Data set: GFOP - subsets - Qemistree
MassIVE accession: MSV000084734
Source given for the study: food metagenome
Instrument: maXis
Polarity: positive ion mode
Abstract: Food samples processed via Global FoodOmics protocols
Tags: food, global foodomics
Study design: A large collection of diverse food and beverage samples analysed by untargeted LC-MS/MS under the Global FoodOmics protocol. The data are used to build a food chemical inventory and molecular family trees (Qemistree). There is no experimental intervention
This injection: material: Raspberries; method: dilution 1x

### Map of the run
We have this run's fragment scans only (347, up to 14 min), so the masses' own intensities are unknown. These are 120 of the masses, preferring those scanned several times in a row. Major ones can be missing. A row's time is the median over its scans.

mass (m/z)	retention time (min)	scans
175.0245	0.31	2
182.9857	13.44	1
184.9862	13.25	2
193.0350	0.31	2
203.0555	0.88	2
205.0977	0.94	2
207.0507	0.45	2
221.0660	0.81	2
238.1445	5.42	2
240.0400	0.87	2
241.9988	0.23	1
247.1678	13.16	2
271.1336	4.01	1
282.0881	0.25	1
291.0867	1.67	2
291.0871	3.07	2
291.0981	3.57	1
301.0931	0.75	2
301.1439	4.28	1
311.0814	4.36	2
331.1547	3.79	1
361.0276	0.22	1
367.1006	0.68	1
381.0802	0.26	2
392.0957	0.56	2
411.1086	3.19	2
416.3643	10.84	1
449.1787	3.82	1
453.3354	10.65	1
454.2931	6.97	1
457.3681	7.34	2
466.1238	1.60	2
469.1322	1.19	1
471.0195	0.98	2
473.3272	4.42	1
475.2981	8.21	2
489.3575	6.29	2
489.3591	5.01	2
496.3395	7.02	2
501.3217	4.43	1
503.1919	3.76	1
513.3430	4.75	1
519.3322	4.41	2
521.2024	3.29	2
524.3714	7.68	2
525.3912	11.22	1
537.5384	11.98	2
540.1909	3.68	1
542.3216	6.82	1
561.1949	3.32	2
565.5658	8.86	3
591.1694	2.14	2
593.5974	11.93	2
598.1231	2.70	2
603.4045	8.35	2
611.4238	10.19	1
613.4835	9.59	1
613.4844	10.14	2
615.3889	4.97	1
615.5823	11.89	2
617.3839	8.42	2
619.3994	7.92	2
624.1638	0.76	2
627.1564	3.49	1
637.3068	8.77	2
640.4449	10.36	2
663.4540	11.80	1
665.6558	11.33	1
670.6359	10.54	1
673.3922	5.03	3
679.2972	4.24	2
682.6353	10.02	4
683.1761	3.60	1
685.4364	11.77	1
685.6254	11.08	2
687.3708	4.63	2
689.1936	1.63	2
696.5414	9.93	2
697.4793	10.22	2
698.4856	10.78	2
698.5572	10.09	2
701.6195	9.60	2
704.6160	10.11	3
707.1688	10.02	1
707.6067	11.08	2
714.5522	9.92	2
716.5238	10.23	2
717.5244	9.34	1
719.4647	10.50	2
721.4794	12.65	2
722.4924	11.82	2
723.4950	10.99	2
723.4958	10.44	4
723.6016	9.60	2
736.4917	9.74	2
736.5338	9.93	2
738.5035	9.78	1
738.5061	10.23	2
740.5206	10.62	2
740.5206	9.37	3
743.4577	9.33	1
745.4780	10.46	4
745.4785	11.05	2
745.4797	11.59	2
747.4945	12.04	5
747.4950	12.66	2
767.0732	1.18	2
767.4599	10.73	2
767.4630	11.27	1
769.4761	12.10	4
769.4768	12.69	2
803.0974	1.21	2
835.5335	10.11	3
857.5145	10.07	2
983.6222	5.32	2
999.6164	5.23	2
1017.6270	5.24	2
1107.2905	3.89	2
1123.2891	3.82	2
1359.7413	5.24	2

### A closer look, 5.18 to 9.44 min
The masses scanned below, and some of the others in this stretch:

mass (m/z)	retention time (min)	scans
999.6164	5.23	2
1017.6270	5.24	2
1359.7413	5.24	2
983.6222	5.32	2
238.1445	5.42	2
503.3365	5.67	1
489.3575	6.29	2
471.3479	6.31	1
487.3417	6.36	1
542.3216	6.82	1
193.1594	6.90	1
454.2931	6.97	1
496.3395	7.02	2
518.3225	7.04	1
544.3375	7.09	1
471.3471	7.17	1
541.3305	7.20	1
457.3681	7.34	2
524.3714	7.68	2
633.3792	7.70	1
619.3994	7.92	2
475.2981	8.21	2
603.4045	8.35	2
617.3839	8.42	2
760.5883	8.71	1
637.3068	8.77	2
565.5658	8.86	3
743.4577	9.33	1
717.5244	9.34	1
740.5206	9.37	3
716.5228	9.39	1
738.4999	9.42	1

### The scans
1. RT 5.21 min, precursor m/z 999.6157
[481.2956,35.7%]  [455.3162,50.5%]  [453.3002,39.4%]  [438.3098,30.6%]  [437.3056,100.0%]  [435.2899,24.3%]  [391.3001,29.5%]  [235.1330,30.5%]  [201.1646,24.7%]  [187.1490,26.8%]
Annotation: No formula scored well. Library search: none.

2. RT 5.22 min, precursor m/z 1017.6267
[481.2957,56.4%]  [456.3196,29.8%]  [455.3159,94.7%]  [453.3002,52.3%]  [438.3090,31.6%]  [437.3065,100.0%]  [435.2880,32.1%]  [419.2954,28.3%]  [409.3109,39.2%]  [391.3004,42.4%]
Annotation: No formula scored well. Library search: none.

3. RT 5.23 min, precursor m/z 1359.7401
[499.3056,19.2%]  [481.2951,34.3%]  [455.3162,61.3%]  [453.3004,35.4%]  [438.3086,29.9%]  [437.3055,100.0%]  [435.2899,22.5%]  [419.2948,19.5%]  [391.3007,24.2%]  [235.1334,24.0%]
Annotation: [M+H]+ of C72H110O24; probably Coreanoside F1, CC1CCC2(C(=O)OC3OC(CO)C(O)C(O)C3O)CCC3(C)C(=CCC4C5(C)CC(O)C(O)C(C)(C(=O)OC6C(O)CC7(C)C(CCC8(C)C7CC=C7C9C(C(=O)OC%10OC(CO)C(O)C(O)C%10O)(CCC(C)C9(C)O)CCC78C)C6(CO)C(=O)O)C5CCC43C)C2C1(C)O or a near isomer. Confidence 0.86.
Possible structures for C72H110O24 [M+H]+ (probability): Coreanoside F1, CC1CCC2(C(=O)OC3OC(CO)C(O)C(O)C3O)CCC3(C)C(=CCC4C5(C)CC(O)C(O)C(C)(C(=O)OC6C(O)CC7(C)C(CCC8(C)C7CC=C7C9C(C(=O)OC%10OC(CO)C(O)C(O)C%10O)(CCC(C)C9(C)O)CCC78C)C6(CO)C(=O)O)C5CCC43C)C2C1(C)O (27%); CC1(C)CCC2(C(=O)OC3OC(CO)C(O)C(O)C3O)CCC3(C)C(=CCC4C5(C)CC(O)C(O)C(C)(C(=O)OC6C(O)CC7(C)C(CCC8(C)C7CC=C7C9C(O)C(C)(C)CCC9(C(=O)OC9OC(CO)C(O)C(O)C9O)CCC78C)C6(CO)C(=O)O)C5CCC43C)C2C1O (7%); not listed (66%)
Annotated peaks: 499.3056 C30H43O6+; 481.2951 C30H41O5+; 455.3162 C29H43O4+; 453.3004 C29H41O4+; 437.3055 C29H41O3+; 435.2899 C29H39O3+; 419.2948 C29H39O2+; 391.3007 C28H39O+; 235.1334 C14H19O3+

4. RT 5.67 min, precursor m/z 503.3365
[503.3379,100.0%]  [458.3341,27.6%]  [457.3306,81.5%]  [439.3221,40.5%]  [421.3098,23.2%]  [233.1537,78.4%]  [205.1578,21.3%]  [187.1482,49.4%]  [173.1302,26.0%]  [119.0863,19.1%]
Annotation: Ion C30H47O6+, likely [M+H]+ of C30H46O6; structure open. Confidence 0.92. Likely class: Prenol lipids.
Annotated peaks: 503.3379 C30H47O6+ precursor; 457.3306 C29H45O4+ loss of CH2O2; 439.3221 C29H43O3+ loss of CH2O2 + H2O; 421.3098 C29H41O2+; 233.1537 C15H21O2+; 187.1482 C14H19+; 119.0863 C9H11+

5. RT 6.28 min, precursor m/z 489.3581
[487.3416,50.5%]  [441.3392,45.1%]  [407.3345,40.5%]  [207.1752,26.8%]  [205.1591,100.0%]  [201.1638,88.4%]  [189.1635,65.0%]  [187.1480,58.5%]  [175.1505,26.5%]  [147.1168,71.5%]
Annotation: Tentative: euscaphic acid (C30H48O5, [M+H]+), CC1CCC2(C(=O)O)CCC3(C)C(=CCC4C5(C)CC(O)C(O)C(C)(C)C5CCC43C)C2C1(C)O, or a close isomer. (Lipids and lipid-like molecules / Prenol lipids).
Annotated peaks: 407.3345 C29H43O+; 207.1752 C14H23O+; 205.1591 C14H21O+; 201.1638 C15H21+; 189.1635 C14H21+; 187.1480 C14H19+; 147.1168 C11H15+

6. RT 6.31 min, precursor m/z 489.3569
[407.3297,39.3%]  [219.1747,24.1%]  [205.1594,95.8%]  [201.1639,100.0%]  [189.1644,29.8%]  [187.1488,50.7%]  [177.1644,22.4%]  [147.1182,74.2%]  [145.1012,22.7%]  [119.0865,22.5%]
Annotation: Level 3: C30H48O5 | [M+H]+ | euscaphic acid or isomer | CC1CCC2(C(=O)O)CCC3(C)C(=CCC4C5(C)CC(O)C(O)C(C)(C)C5CCC43C)C2C1(C)O Ambiguous: arjunic acid (CC1(C)CCC2(C(=O)O)CCC3(C)C(=CCC4C5(C)CC(O)C(O)C(C)(C)C5CCC43C)C2C1O) fits too. Class: Prenol lipids.
Annotated peaks: 219.1747 C15H23O+; 205.1594 C14H21O+; 201.1639 C15H21+; 189.1644 C14H21+; 187.1488 C14H19+; 177.1644 C13H21+; 147.1182 C11H15+; 145.1012 C11H13+; 119.0865 C9H11+

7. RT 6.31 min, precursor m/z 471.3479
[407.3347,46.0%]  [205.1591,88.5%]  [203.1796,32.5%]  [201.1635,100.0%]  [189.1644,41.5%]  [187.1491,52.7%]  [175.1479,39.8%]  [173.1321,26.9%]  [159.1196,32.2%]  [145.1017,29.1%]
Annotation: Comes out with scan 5, and the two masses fit one molecule, C30H48O5, as [M+H]+ there and [M+H-H2O]+ here. The ion is then C30H47O4+.
Annotated peaks: 407.3347 C29H43O+ loss of CH2O2 + H2O; 205.1591 C14H21O+; 203.1796 C15H23+; 201.1635 C15H21+; 189.1644 C14H21+; 187.1491 C14H19+; 175.1479 C13H19+; 145.1017 C11H13+

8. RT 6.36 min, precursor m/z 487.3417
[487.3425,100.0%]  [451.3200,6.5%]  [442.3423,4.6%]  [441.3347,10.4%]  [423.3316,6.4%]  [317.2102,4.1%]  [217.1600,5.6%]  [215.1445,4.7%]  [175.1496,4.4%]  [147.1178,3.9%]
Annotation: Ion C30H47O5+, likely [M+H]+ of C30H46O5; structure open.

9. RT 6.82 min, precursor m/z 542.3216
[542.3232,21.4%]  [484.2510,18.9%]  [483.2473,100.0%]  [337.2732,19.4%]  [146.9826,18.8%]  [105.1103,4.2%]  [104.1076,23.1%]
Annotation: The ion is C26H50NNaO7P+. A better scan would help confirm this.

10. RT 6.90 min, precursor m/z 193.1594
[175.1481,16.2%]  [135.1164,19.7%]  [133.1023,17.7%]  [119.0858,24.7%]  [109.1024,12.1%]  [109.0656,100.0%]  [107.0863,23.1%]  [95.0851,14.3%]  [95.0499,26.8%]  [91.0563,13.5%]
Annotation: The ion is C13H21O+. Confidence 1.00.
Possible structures for C13H20O [M+H]+ (probability): Ionone, CC(=O)C=CC1C(C)=CCCC1(C)C (39%); pseudoionone, CC(=O)C=CC=C(C)CCC=C(C)C (10%); 7-methyl-4-propan-2-yl-1,3,3a,4,5,7a-hexahydroinden-2-one, CC1=CCC(C(C)C)C2CC(=O)CC12 (4%); not listed (47%)
Annotated peaks: 175.1481 C13H19+ loss of H2O; 135.1164 C10H15+ loss of C3H6O; 133.1023 C10H13+ loss of C3H8O; 119.0858 C9H11+ loss of C4H10O; 109.1024 C8H13+ loss of C5H8O; 109.0656 C7H9O+ loss of C6H12; 107.0863 C8H11+ loss of C5H10O; 95.0851 C7H11+ loss of C6H10O; 95.0499 C6H7O+ loss of C7H14

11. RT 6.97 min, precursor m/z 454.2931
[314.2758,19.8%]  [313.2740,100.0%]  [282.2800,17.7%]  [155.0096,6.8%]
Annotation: lysophosphatidylethanolamine; LPE 16:0; C21H44NO7P; [M+H]+.
Annotated peaks: 313.2740 C19H37O3+; 282.2800 C18H36NO+

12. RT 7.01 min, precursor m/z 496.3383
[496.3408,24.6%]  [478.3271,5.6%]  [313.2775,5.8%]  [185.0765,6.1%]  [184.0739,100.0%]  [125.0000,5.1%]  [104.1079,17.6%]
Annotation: lysophosphatidylcholine; LPC 16:0; C24H50NO7P; [M+H]+. Branching and the place of the chain on the backbone are not determined.
Annotated peaks: 496.3408 C24H51NO7P+ precursor; 184.0739 C5H15NO4P+; 125.0000 C2H6O4P+; 104.1079 C5H14NO+

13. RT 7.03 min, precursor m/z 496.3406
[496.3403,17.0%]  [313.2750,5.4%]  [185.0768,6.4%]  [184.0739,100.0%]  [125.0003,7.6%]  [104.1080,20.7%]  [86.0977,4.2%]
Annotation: Fragments are those of a lysophosphatidylcholine. Mass fits LPC 16:0, C24H50NO7P, as [M+H]+.
Annotated peaks: 496.3403 C24H51NO7P+ precursor; 313.2750 C19H37O3+; 184.0739 C5H15NO4P+; 125.0003 C2H6O4P+; 104.1080 C5H14NO+; 86.0977 C5H12N+

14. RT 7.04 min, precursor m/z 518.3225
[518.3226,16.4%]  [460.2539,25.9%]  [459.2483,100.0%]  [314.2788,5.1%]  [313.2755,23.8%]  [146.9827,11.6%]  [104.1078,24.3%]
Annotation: Comes out with scan 12, and the two masses fit one molecule, C24H50NO7P, as [M+H]+ there and [M+Na]+ here. [M+Na]+ of LPC 16:0, C24H50NO7P. Confidence 0.96.
Annotated peaks: 518.3226 C24H50NNaO7P+ precursor; 459.2483 C21H41NaO7P+ loss of C3H9N; 313.2755 C19H37O3+; 146.9827 C2H5NaO4P+; 104.1078 C5H14NO+

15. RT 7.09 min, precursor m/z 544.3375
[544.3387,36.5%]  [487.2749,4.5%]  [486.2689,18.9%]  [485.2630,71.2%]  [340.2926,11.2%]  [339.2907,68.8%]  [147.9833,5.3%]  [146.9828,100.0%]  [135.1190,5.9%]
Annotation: Ion C26H52NNaO7P+, likely [M+Na]+ of C26H52NO7P; structure open. Confidence 0.98. Likely class: Glycerophospholipids.
Annotated peaks: 544.3387 C26H52NNaO7P+ precursor; 485.2630 C23H43NaO7P+ loss of C3H9N; 339.2907 C21H39O3+; 146.9828 C2H5NaO4P+

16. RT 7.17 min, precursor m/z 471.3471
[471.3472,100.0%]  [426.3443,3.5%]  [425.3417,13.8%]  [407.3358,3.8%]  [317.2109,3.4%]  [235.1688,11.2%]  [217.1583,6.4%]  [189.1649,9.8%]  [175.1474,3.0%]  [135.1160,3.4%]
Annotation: C30H46O4, [M+H]+: enoxolone or an isomer (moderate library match). CC1(C(=O)O)CCC2(C)CCC3(C)C(=CC(=O)C4C5(C)CCC(O)C(C)(C)C5CCC43C)C2C1 The isomer CC1(C(=O)O)CCC2(C)CCC3(C)C(=C2C1)CC(=O)C1C2(C)CCC(O)C(C)(C)C2CCC13C fits about as well. (Lipids and lipid-like molecules > Prenol lipids).
Annotated peaks: 471.3472 C30H47O4+ precursor; 425.3417 C29H45O2+ loss of CH2O2; 317.2109 C20H29O3+; 235.1688 C15H23O2+; 217.1583 C15H21O+; 189.1649 C14H21+

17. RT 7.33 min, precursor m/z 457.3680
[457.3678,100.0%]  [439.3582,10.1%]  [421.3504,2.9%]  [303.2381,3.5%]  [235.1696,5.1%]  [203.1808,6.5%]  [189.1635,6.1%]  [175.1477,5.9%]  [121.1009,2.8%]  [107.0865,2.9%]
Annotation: The ion is C30H49O3+. Confidence 1.00.
Annotated peaks: 457.3678 C30H49O3+ precursor; 439.3582 C30H47O2+ loss of H2O; 421.3504 C30H45O+ loss of 2 H2O; 235.1696 C15H23O2+; 203.1808 C15H23+; 189.1635 C14H21+; 121.1009 C9H13+; 107.0865 C8H11+

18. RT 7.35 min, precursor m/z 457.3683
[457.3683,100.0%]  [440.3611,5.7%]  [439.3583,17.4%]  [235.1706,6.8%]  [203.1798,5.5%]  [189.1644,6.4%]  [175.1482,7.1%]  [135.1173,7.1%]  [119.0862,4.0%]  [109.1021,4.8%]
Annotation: Level 3: related to the [M+H]+ ion of Soyaspongenol C, CC1(C)C=CC2(C)CCC3(C)C(=CCC4C5(C)CCC(O)C(C)(CO)C5CCC43C)C2C1, with +O (+15.9949 Da). 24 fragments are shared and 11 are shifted. Formula C30H48O3, [M+H]+. The formula is firmer than the structure.
Annotated peaks: 457.3683 C30H49O3+ precursor; 439.3583 C30H47O2+ loss of H2O; 235.1706 C15H23O2+; 203.1798 C15H23+; 189.1644 C14H21+; 175.1482 C13H19+; 135.1173 C10H15+; 119.0862 C9H11+; 109.1021 C8H13+

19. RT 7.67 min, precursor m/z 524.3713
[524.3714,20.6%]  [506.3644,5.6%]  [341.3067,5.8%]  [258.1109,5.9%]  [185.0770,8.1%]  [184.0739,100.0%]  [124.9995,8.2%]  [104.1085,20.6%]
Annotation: Level 3: LPC 18:0 | C26H54NO7P | [M+H]+.
Annotated peaks: 524.3714 C26H55NO7P+ precursor; 506.3644 C26H53NO6P+ loss of H2O; 341.3067 C21H41O3+; 258.1109 C8H21NO6P+; 184.0739 C5H15NO4P+; 124.9995 C2H6O4P+

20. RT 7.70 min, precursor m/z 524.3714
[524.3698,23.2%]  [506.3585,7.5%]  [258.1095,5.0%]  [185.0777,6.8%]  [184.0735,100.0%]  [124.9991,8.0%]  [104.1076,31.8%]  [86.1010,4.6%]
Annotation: Fragments are those of a lysophosphatidylcholine. Mass fits LPC 18:0, C26H54NO7P, as [M+H]+.
Annotated peaks: 524.3698 C26H55NO7P+ precursor; 184.0735 C5H15NO4P+; 104.1076 C5H14NO+

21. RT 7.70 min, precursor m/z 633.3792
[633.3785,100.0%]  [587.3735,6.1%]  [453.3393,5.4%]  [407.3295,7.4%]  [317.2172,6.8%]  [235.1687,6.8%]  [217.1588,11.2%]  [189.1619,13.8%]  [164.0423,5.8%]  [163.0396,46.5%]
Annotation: Ion formula probably C39H53O7+. Confidence 0.87.
Possible structures for C39H52O7 [M+H]+ (probability): CC1(C)CCC2(C(=O)O)CCC3(C)C(=CCC4C5(C)CCC(OC(=O)C=Cc6ccc(O)c(O)c6)C(C)(C=O)C5CCC43C)C2C1 (10%); CC1CCC2(C)CCC3(C)C(=CC(=O)C4C5(C)CCC(OC(=O)C=Cc6ccc(O)c(O)c6)C(C)(C(=O)O)C5CCC43C)C2C1C (6%); C=C(C)C1CCC2(C(=O)O)CCC3(C)C(=CCC4C5(C)CCC(OC(=O)C=Cc6ccc(O)c(O)c6)C(C)(CO)C5CCC43C)C12 (5%); CC1(C)CCC2(C(=O)O)CCC3(C)C(=CC(=O)C4C5(C)CCC(OC(=O)C=Cc6ccc(O)c(O)c6)C(C)(C)C5CCC43C)C2C1 (4%); not listed (75%)
Annotated peaks: 633.3785 C39H53O7+ precursor; 587.3735 C38H51O5+ loss of CH2O2; 453.3393 C30H45O3+; 217.1588 C15H21O+; 163.0396 C9H7O3+

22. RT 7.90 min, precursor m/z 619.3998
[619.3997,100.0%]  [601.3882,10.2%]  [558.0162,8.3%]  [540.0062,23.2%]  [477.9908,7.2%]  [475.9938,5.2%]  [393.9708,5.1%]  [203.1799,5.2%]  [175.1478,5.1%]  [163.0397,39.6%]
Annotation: Ion C39H55O6+, likely [M+H]+ of C39H54O6; structure open. Confidence 0.96. Likely class: Prenol lipids.
Annotated peaks: 619.3997 C39H55O6+ precursor; 601.3882 C39H53O5+ loss of H2O; 203.1799 C15H23+; 175.1478 C13H19+; 163.0397 C9H7O3+

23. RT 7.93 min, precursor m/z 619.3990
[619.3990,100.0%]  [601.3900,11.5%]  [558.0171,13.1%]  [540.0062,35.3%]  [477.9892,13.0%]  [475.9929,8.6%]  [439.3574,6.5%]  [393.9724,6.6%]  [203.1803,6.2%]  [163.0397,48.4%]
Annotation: Ion C39H55O6+, likely [M+H]+ of C39H54O6; structure open. Confidence 0.96. Likely class: Prenol lipids.
Annotated peaks: 619.3990 C39H55O6+ precursor; 601.3900 C39H53O5+ loss of H2O; 439.3574 C30H47O2+; 203.1803 C15H23+; 163.0397 C9H7O3+

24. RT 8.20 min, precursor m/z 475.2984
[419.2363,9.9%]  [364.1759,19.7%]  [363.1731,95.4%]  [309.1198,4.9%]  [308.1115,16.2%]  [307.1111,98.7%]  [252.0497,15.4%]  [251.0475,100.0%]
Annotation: Ion C28H44O4P+, likely [M+H]+ of C28H43O4P; structure open. Confidence 0.90. Likely class: Organic phosphoric acids and derivatives.
Annotated peaks: 419.2363 C24H36O4P+ loss of C4H8; 363.1731 C20H28O4P+; 307.1111 C16H20O4P+; 251.0475 C12H12O4P+

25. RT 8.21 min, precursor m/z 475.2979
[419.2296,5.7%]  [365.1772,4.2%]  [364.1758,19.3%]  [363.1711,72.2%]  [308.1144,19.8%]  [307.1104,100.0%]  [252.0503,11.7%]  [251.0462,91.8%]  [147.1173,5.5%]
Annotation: The ion is C28H44O4P+. A better scan would help confirm this.

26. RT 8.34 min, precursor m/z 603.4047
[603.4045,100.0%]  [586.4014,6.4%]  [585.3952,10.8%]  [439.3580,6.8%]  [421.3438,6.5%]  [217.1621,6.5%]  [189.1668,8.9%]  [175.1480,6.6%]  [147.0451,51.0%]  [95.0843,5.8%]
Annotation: Neutral losses: H2O to 585.3952. Ranked ion formulas (unconfirmed): C31H59N2O7S+, score 0.11. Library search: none.

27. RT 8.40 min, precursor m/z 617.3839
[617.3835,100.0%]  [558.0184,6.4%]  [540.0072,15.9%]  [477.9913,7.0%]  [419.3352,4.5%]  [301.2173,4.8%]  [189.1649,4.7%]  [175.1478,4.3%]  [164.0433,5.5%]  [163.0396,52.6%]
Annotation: Ion formula probably C39H53O6+. Confidence 0.90.
Possible structures for C39H52O6 [M+H]+ (probability): CC1(C=O)CCC2(C)CCC3(C)C(=CC(=O)C4C5(C)CCC(OC(=O)C=Cc6ccc(O)c(O)c6)C(C)(C)C5CCC43C)C2C1 (in silico) (11%); not listed (89%)
Annotated peaks: 617.3835 C39H53O6+ precursor; 301.2173 C20H29O2+; 189.1649 C14H21+; 163.0396 C9H7O3+

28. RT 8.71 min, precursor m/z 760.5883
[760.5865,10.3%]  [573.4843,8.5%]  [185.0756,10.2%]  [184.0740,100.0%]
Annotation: Lipid: PC 34:1 (C42H82NO8P, [M+H]+).
Annotated peaks: 760.5865 C42H83NO8P+ precursor; 184.0740 C5H15NO4P+

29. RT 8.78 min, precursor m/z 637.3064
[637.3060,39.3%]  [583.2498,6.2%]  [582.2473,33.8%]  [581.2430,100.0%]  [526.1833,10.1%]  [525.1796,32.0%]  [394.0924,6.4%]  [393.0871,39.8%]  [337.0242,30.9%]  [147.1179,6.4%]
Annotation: Ion formula probably C33H51O8P2+. Confidence 0.58.
Possible structures for C33H50O8P2 [M+H]+ (probability): CC(C)(C)c1ccc(OP2(=O)OCC3(CO2)COP(=O)(Oc2ccc(C(C)(C)C)cc2C(C)(C)C)OC3)c(C(C)(C)C)c1 (47%); not listed (53%)
Annotated peaks: 637.3060 C33H51O8P2+ precursor; 581.2430 C29H43O8P2+ loss of C4H8; 525.1796 C25H35O8P2+; 393.0871 C15H23O8P2+; 337.0242 C11H15O8P2+; 147.1179 C11H15+

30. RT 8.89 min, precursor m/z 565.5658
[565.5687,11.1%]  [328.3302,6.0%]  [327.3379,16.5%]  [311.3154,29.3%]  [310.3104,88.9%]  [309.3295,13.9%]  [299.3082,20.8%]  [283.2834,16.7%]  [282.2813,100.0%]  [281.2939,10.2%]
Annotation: Tentatively N-[2-(hexadecanoylamino)ethyl]octadecanamide, CCCCCCCCCCCCCCCCCC(=O)NCCNC(=O)CCCCCCCCCCCCCCC or a related isomer (C36H72N2O2, [M+H]+). Confidence 0.52. Likely class: Fatty Acyls.
Possible structures for C36H72N2O2 [M+H]+ (probability): N-[2-(hexadecanoylamino)ethyl]octadecanamide, CCCCCCCCCCCCCCCCCC(=O)NCCNC(=O)CCCCCCCCCCCCCCC (43%); not listed (57%)
Annotated peaks: 565.5687 C36H73N2O2+ precursor; 327.3379 C20H43N2O+; 310.3104 C20H40NO+; 309.3295 C20H41N2+; 299.3082 C18H39N2O+; 282.2813 C18H36NO+

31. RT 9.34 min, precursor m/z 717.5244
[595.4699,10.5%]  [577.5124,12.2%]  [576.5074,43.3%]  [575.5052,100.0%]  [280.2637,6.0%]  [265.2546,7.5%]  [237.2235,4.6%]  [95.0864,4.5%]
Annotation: Ion formula probably C39H75NO8P+. The selected precursor is its M+1 isotope peak. Confidence 0.58.

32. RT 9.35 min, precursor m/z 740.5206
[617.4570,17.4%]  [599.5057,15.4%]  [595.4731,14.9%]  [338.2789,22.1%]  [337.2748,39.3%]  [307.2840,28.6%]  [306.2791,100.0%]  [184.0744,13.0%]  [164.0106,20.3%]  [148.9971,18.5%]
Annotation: The ion is C41H75NO8P+. Confidence 0.99. Likely class: Glycerophospholipids.
Annotated peaks: 617.4570 C34H66O7P+; 599.5057 C39H67O4+; 337.2748 C21H37O3+; 306.2791 C20H36NO+; 184.0744 C5H15NO4P+; 164.0106 C4H7NO4P+

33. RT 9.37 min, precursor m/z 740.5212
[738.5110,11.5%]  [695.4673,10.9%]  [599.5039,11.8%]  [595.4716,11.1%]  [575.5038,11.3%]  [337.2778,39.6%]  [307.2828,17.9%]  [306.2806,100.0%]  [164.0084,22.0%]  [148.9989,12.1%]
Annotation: The ion is C41H75NO8P+. Confidence 0.93. Likely class: Glycerophospholipids.
Annotated peaks: 695.4673 C39H68O8P+ loss of C2H7N; 599.5039 C39H67O4+; 575.5038 C37H67O4+; 337.2778 C24H35N+•; 306.2806 C20H36NO+

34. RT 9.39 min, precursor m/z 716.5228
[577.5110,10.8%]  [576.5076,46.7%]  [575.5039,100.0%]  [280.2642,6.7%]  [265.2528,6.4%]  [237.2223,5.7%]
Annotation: phosphatidylethanolamine; PE 34:2; C39H74NO8P; [M+H]+.
Annotated peaks: 575.5039 C37H67O4+; 280.2642 C18H34NO+; 265.2528 C18H33O+; 237.2223 C16H29O+

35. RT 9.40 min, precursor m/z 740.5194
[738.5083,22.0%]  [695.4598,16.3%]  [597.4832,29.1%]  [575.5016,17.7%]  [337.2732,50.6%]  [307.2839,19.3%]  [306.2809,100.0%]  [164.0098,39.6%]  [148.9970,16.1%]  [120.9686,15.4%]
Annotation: The ion is C41H75NO8P+. Confidence 0.93. Likely class: Glycerophospholipids.
Annotated peaks: 337.2732 C21H37O3+; 306.2809 C20H36NO+; 120.9686 C2H2O4P+

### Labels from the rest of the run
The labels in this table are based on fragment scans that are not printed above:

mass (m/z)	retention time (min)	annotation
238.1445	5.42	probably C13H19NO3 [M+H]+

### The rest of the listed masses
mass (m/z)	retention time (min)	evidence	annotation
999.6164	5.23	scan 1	unknown
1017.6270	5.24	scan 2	unknown
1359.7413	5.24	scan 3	likely Coreanoside F1 or an isomer, C72H110O24 [M+H]+
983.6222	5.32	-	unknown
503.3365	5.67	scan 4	probably C30H46O6 [M+H]+
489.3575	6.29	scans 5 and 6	tentatively euscaphic acid or an isomer, C30H48O5 [M+H]+
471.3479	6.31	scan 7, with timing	probably [M+H-H2O]+ of the molecule that gives 489.3575 (tentatively euscaphic acid or an isomer)
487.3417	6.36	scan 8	probably C30H46O5 [M+H]+
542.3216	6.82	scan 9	probably C26H50NNaO7P+
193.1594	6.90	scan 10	C13H21O+
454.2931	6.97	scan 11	LPE 16:0, C21H44NO7P [M+H]+
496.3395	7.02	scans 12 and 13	LPC 16:0, C24H50NO7P [M+H]+
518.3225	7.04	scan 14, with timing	probably [M+Na]+ of the molecule that gives 496.3395 (LPC 16:0)
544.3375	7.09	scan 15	probably C26H52NO7P [M+Na]+
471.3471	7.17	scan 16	tentatively enoxolone or an isomer, C30H46O4 [M+H]+
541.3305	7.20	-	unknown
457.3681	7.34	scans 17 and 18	probably C30H48O3 [M+H]+
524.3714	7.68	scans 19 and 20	LPC 18:0, C26H54NO7P [M+H]+
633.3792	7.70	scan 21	tentatively C39H53O7+
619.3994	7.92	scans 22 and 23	probably C39H54O6 [M+H]+
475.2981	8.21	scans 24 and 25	probably C28H43O4P [M+H]+
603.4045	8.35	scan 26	unknown
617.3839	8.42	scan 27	tentatively C39H53O6+
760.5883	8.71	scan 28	PC 34:1, C42H82NO8P [M+H]+
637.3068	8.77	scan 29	tentatively C33H51O8P2+
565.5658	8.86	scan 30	tentatively N-[2-(hexadecanoylamino)ethyl]octadecanamide or an isomer, C36H72N2O2 [M+H]+, usually a lab contaminant
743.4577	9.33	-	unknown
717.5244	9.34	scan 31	perhaps an isotope peak of C39H75NO8P+
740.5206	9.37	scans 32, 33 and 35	C41H75NO8P+
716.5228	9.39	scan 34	PE 34:2, C39H74NO8P [M+H]+
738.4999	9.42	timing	probably [M+Na]+ of the molecule that gives 716.5228 (PE 34:2)

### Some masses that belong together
- At 6.29 min, 2 masses probably come from one molecule, tentatively euscaphic acid or an isomer (C30H48O5): 489.3575 [M+H]+ and 471.3479 [M+H-H2O]+.
- At 7.02 min, 2 masses probably come from one molecule, LPC 16:0 (C24H50NO7P): 496.3395 [M+H]+ and 518.3225 [M+Na]+.
- At 9.39 min, 2 masses probably come from one molecule, PE 34:2 (C39H74NO8P): 716.5228 [M+H]+ and 738.4999 [M+Na]+.